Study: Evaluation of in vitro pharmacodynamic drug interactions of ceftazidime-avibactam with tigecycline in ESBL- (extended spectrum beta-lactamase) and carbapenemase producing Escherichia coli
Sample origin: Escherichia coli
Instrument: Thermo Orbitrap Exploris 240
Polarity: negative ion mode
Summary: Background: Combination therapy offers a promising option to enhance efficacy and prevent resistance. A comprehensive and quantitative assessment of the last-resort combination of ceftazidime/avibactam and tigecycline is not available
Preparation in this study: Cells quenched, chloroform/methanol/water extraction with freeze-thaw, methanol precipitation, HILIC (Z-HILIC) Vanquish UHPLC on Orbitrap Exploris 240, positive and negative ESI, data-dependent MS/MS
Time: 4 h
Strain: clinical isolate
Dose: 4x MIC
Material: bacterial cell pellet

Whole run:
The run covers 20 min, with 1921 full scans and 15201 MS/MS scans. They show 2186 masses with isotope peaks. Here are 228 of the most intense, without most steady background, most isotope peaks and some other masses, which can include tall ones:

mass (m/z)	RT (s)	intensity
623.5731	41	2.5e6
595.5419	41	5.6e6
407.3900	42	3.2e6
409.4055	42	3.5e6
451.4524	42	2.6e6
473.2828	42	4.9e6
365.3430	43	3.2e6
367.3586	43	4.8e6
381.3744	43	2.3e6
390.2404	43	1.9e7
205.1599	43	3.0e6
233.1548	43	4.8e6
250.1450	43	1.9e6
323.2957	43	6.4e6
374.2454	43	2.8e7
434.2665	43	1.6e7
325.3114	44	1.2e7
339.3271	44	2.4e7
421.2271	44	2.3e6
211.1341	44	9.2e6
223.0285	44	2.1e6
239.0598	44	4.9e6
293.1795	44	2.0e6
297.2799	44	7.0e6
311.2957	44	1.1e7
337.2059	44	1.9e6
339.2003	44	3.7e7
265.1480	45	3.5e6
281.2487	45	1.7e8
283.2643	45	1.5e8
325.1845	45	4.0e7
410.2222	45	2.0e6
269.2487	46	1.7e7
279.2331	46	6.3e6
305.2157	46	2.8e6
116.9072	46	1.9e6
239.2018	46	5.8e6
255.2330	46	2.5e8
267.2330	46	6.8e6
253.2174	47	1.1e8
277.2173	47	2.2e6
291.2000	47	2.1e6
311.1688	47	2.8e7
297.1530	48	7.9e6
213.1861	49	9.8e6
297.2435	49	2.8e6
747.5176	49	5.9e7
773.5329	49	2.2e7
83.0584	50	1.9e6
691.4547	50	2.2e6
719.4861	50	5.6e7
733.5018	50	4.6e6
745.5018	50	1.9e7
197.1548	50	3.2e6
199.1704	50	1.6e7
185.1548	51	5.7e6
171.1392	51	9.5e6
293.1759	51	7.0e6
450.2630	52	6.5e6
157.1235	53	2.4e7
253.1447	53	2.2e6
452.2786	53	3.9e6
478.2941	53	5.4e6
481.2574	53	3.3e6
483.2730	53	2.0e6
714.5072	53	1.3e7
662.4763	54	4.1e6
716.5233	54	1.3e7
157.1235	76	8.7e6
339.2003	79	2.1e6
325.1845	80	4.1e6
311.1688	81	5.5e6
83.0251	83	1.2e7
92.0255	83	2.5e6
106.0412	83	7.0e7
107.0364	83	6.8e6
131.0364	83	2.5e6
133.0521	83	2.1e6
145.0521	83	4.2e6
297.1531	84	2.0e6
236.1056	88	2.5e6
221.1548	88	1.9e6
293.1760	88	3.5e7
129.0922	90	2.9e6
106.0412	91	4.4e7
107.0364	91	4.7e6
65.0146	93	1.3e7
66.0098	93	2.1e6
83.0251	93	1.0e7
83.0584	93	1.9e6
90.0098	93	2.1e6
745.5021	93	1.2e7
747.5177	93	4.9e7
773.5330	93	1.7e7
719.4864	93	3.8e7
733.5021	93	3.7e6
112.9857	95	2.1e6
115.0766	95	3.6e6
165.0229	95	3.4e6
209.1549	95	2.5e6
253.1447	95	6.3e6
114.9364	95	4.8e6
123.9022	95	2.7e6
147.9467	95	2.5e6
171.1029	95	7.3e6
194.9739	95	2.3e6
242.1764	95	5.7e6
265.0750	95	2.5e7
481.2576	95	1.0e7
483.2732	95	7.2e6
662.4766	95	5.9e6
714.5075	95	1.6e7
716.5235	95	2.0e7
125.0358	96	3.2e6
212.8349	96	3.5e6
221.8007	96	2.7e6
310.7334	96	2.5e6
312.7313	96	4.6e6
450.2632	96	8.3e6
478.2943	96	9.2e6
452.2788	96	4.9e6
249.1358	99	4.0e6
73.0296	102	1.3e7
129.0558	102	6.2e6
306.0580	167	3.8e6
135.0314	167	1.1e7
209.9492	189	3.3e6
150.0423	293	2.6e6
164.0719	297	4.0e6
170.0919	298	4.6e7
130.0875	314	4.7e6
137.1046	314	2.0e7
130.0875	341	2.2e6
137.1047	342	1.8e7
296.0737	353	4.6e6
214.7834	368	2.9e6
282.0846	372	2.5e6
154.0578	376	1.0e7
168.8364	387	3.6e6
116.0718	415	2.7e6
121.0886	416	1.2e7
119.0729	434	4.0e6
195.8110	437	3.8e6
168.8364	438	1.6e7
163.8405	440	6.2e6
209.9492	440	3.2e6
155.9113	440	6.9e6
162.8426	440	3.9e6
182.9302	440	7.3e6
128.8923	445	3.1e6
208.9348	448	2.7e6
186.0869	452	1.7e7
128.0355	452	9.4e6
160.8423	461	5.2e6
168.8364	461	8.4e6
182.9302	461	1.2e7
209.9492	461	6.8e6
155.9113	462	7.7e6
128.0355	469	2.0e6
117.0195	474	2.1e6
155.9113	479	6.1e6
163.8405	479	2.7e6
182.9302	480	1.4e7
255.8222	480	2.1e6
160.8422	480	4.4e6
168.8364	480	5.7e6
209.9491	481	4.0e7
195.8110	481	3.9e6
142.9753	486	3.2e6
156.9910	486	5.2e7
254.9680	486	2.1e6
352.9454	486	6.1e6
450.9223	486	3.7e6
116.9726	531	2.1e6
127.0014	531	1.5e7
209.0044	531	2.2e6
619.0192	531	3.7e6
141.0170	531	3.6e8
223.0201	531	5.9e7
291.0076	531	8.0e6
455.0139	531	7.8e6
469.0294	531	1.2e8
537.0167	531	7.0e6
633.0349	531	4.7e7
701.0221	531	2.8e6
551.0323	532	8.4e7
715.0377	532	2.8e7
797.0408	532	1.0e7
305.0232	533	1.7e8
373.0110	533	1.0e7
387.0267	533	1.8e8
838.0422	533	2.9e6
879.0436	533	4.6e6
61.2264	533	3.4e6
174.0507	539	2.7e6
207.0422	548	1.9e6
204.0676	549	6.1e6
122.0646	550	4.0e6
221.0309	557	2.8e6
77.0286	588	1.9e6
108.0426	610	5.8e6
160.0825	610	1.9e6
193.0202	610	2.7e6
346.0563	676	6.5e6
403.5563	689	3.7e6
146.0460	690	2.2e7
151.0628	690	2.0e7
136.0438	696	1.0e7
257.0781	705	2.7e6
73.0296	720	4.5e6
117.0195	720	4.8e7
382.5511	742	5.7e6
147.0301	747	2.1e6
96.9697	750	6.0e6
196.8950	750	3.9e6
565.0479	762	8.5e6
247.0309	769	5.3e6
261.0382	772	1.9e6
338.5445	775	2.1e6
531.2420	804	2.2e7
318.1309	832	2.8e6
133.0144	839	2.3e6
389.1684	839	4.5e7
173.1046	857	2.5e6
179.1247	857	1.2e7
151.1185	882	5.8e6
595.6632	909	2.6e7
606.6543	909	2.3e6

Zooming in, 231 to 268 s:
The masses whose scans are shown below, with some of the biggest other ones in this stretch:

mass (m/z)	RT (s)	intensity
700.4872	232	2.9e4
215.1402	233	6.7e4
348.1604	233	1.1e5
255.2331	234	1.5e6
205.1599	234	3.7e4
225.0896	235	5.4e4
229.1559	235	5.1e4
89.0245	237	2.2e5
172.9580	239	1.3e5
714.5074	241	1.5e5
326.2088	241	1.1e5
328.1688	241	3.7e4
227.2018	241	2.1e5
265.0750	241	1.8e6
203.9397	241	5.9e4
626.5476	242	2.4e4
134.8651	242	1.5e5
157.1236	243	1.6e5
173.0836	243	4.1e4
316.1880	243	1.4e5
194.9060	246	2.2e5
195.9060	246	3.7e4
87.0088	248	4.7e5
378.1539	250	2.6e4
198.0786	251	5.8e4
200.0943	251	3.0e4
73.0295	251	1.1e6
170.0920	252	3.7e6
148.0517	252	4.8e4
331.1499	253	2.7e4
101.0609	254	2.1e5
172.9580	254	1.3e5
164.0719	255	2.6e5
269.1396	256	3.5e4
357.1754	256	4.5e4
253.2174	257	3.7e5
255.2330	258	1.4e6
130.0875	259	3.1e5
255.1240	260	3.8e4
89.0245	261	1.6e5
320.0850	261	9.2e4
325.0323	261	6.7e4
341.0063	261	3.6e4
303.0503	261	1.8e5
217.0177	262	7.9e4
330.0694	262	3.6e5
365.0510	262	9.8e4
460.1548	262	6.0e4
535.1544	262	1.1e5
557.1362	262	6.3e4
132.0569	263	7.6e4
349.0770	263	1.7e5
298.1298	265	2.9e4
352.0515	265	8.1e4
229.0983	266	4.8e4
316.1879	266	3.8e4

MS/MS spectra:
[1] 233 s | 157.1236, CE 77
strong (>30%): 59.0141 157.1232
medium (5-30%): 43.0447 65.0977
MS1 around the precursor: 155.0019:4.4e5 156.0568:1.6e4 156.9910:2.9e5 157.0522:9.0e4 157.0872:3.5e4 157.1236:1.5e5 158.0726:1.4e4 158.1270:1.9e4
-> Ion C9H17O2-, likely [M-H]- of C9H18O2; structure open. (p = 0.94).
Chance of each structure for C9H18O2 [M-H]-: Heptyl acetate, CCCCCCCOC(C)=O 0.29; none of these 0.71
Annotated peaks: 157.1232: precursor; 59.0141: C2H3O2- loss of C7H14

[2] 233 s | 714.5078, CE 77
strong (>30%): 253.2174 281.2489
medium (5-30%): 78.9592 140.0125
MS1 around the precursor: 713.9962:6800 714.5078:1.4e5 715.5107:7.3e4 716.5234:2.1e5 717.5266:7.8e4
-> phosphatidylethanolamine; PE 16:1_18:1; C39H74NO8P; [M-H]-. Chain lengths come from the fragments; sn-positions and double-bond positions are open.
Annotated peaks: 281.2489: C18H33O2-; 253.2174: C16H29O2-; 140.0125: C2H7NO4P-; 78.9592: O3P-

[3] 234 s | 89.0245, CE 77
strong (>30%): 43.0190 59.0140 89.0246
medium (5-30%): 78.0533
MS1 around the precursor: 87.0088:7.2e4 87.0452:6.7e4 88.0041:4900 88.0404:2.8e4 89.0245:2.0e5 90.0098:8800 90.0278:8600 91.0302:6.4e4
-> Composition C3H5O3-; not identified further. (p = 1.00).
Annotated peaks: 89.0246: precursor; 59.0140: C2H3O2- loss of CH2O; 43.0190: C2H3O- loss of CH2O2

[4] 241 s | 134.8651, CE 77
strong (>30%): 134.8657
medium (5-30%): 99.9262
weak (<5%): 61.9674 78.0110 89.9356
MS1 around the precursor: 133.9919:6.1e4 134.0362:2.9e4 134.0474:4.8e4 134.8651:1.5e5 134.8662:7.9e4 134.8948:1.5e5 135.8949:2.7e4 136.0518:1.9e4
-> Reads as inorganic or metal-containing ion. (p = 0.65) The spectrum may be mixed.

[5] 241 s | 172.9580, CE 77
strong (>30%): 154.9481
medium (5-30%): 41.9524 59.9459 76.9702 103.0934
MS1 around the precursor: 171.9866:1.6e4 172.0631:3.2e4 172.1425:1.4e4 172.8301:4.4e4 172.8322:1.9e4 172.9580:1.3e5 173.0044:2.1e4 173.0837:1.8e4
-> Reads as inorganic or metal-containing ion. (p = 0.80)

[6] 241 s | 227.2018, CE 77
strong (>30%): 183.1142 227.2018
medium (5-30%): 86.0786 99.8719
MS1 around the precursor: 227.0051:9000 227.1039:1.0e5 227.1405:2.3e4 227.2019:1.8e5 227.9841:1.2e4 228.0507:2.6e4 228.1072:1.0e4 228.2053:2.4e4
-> Composition C14H27O2-; not identified further.

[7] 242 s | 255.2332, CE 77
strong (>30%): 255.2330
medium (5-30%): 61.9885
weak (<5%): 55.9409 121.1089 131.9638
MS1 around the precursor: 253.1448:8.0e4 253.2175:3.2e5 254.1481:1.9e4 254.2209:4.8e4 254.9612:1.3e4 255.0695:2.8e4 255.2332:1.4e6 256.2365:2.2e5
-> Composition C16H31O2-; not identified further.

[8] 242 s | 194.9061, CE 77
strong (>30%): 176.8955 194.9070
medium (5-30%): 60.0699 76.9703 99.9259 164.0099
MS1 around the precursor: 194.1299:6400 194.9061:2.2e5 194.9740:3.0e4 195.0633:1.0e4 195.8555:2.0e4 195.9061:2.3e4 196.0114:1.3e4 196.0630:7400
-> Reads as inorganic or metal-containing ion. (p = 0.80)

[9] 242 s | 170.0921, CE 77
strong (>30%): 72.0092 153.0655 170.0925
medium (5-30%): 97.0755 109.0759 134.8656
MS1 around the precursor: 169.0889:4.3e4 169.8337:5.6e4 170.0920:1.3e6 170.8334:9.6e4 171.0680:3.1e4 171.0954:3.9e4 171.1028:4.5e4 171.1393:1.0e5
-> Mass differences fit NH3 to 153.0655.

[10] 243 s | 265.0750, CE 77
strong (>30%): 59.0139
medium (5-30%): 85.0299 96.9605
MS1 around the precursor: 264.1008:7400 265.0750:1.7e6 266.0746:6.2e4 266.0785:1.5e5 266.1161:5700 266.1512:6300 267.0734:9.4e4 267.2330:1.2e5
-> Best ion formula, uncertain: C10H17O6S-. A better scan would help confirm this. (p = 0.86).
Annotated peaks: 96.9605: HO4S- loss of C10H16O2; 85.0299: C4H5O2- loss of C6H12O4S; 59.0139: C2H3O2-

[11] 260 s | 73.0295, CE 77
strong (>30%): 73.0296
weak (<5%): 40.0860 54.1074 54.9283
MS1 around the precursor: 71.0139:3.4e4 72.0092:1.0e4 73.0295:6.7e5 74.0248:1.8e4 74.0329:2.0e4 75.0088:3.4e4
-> Composition C3H5O2-; not identified further. A better scan would help confirm this.

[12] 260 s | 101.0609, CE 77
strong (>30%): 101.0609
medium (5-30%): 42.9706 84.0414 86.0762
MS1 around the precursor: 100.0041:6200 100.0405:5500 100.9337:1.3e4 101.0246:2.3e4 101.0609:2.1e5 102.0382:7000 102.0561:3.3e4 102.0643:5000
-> Best ion formula, uncertain: C5H9O2-.

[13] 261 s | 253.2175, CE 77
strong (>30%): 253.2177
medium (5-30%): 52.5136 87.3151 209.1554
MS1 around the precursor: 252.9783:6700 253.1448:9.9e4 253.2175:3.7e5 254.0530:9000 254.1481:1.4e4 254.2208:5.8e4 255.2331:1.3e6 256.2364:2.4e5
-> Composition C16H29O2-; not identified further. A better scan would help confirm this.

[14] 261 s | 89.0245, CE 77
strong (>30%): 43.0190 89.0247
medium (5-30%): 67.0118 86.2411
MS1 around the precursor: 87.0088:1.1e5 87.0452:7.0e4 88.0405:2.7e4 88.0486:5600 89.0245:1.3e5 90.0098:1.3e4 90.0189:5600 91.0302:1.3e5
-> Composition C3H5O3-; not identified further. A better scan would help confirm this.

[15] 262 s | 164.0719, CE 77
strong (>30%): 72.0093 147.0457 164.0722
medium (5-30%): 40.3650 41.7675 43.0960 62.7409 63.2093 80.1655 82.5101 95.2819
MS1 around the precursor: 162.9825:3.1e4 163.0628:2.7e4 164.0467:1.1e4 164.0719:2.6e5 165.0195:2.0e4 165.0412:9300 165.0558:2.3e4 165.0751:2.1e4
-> [M-H]- of C9H11NO2: Phenylalanine, NC(Cc1ccccc1)C(=O)O. (p = 0.97). Likely class: Carboxylic acids and derivatives.
Chance of each structure for C9H11NO2 [M-H]-: Phenylalanine, NC(Cc1ccccc1)C(=O)O 0.97; none of these 0.03
Annotated peaks: 164.0722: precursor; 147.0457: C9H7O2- loss of NH3; 72.0093: C2H2NO2- loss of C7H8

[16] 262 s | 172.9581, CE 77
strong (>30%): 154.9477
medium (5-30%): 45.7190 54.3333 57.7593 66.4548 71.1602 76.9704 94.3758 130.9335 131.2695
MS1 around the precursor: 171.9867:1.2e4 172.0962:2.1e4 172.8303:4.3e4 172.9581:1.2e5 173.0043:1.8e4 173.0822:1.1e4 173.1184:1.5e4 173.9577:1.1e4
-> Composition C2H5O5S2-; not identified further. A better scan would help confirm this. (p = 0.92).
Annotated peaks: 154.9477: C2H3O4S2- loss of H2O; 76.9704: CHO2S- loss of CH4O3S

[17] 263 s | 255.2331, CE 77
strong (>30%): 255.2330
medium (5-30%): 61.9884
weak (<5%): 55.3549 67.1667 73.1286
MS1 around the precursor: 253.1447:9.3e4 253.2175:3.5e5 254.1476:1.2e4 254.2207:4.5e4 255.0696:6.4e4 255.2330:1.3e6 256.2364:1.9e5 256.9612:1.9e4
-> Composition C16H31O2-; not identified further. A better scan would help confirm this.

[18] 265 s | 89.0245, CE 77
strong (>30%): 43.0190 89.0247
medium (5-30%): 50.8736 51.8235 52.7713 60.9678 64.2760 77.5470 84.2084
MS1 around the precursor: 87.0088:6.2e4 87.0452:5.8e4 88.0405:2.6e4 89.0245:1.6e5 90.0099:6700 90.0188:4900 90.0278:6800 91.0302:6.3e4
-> Composition C3H5O3-; not identified further. A better scan would help confirm this.

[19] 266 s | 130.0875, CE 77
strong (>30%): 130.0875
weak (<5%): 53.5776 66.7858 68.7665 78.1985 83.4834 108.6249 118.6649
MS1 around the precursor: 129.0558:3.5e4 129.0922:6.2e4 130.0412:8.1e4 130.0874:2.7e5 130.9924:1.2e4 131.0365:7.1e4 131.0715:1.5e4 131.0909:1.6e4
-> Composition C6H12NO2-; not identified further. A better scan would help confirm this.

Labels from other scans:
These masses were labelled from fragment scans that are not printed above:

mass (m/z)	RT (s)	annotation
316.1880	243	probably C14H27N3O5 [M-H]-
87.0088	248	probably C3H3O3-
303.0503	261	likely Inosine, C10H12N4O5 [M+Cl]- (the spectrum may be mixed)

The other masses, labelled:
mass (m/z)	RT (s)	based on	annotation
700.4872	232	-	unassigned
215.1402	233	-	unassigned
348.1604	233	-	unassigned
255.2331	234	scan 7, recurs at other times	probably C16H31O2- (perhaps background, or a peak's tail)
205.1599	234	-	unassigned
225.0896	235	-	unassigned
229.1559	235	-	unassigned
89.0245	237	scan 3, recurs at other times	C3H5O3- (perhaps background, or a peak's tail)
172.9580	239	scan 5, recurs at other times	probably an inorganic or metal-containing ion (perhaps background, or a peak's tail)
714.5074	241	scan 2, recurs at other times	PE 16:1_18:1, C39H74NO8P [M-H]- (perhaps background, or a peak's tail)
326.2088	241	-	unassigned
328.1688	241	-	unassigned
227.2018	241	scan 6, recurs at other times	probably C14H27O2- (perhaps background, or a peak's tail)
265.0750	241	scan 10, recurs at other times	tentatively C10H17O6S- (perhaps background, or a peak's tail)
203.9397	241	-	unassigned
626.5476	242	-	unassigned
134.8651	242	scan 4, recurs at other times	probably an inorganic or metal-containing ion (perhaps background, or a peak's tail)
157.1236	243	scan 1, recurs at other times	probably C9H18O2 [M-H]- (perhaps background, or a peak's tail)
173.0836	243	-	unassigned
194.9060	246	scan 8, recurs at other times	probably an inorganic or metal-containing ion (perhaps background, or a peak's tail)
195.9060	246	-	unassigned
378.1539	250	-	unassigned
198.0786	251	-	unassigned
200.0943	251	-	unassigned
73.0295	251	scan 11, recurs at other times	probably C3H5O2- (perhaps background, or a peak's tail)
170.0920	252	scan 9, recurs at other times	unassigned (perhaps background, or a peak's tail)
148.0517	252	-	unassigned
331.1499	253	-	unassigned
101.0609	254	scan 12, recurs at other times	tentatively C5H9O2- (perhaps background, or a peak's tail)
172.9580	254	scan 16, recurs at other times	probably C2H5O5S2- (perhaps background, or a peak's tail)
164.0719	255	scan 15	Phenylalanine, C9H11NO2 [M-H]-
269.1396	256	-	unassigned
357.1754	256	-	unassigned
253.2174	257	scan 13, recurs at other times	probably C16H29O2- (perhaps background, or a peak's tail)
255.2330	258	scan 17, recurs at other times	probably C16H31O2- (perhaps background, or a peak's tail)
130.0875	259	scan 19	probably C6H12NO2-
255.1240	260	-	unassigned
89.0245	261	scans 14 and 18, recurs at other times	probably C3H5O3- (perhaps background, or a peak's tail)
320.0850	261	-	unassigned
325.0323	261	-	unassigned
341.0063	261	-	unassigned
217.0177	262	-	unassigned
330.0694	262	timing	probably [M+NO3]- of the molecule that gives 303.0503 (likely Inosine)
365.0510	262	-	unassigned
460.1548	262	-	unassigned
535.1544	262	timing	probably [2M-H]- of the molecule that gives 303.0503 (likely Inosine)
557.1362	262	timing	probably [2M+Na-2H]- of the molecule that gives 303.0503 (likely Inosine)
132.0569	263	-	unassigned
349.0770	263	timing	probably [M-H+CH3COONa]- of the molecule that gives 303.0503 (likely Inosine)
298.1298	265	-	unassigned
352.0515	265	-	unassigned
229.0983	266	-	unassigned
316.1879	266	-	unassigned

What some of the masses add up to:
- At 261 s, 5 masses probably come from one molecule, likely Inosine (C10H12N4O5): 303.0503 [M+Cl]-, 330.0694 [M+NO3]-, 349.0770 [M-H+CH3COONa]-, 535.1544 [2M-H]- and 557.1362 [2M+Na-2H]-.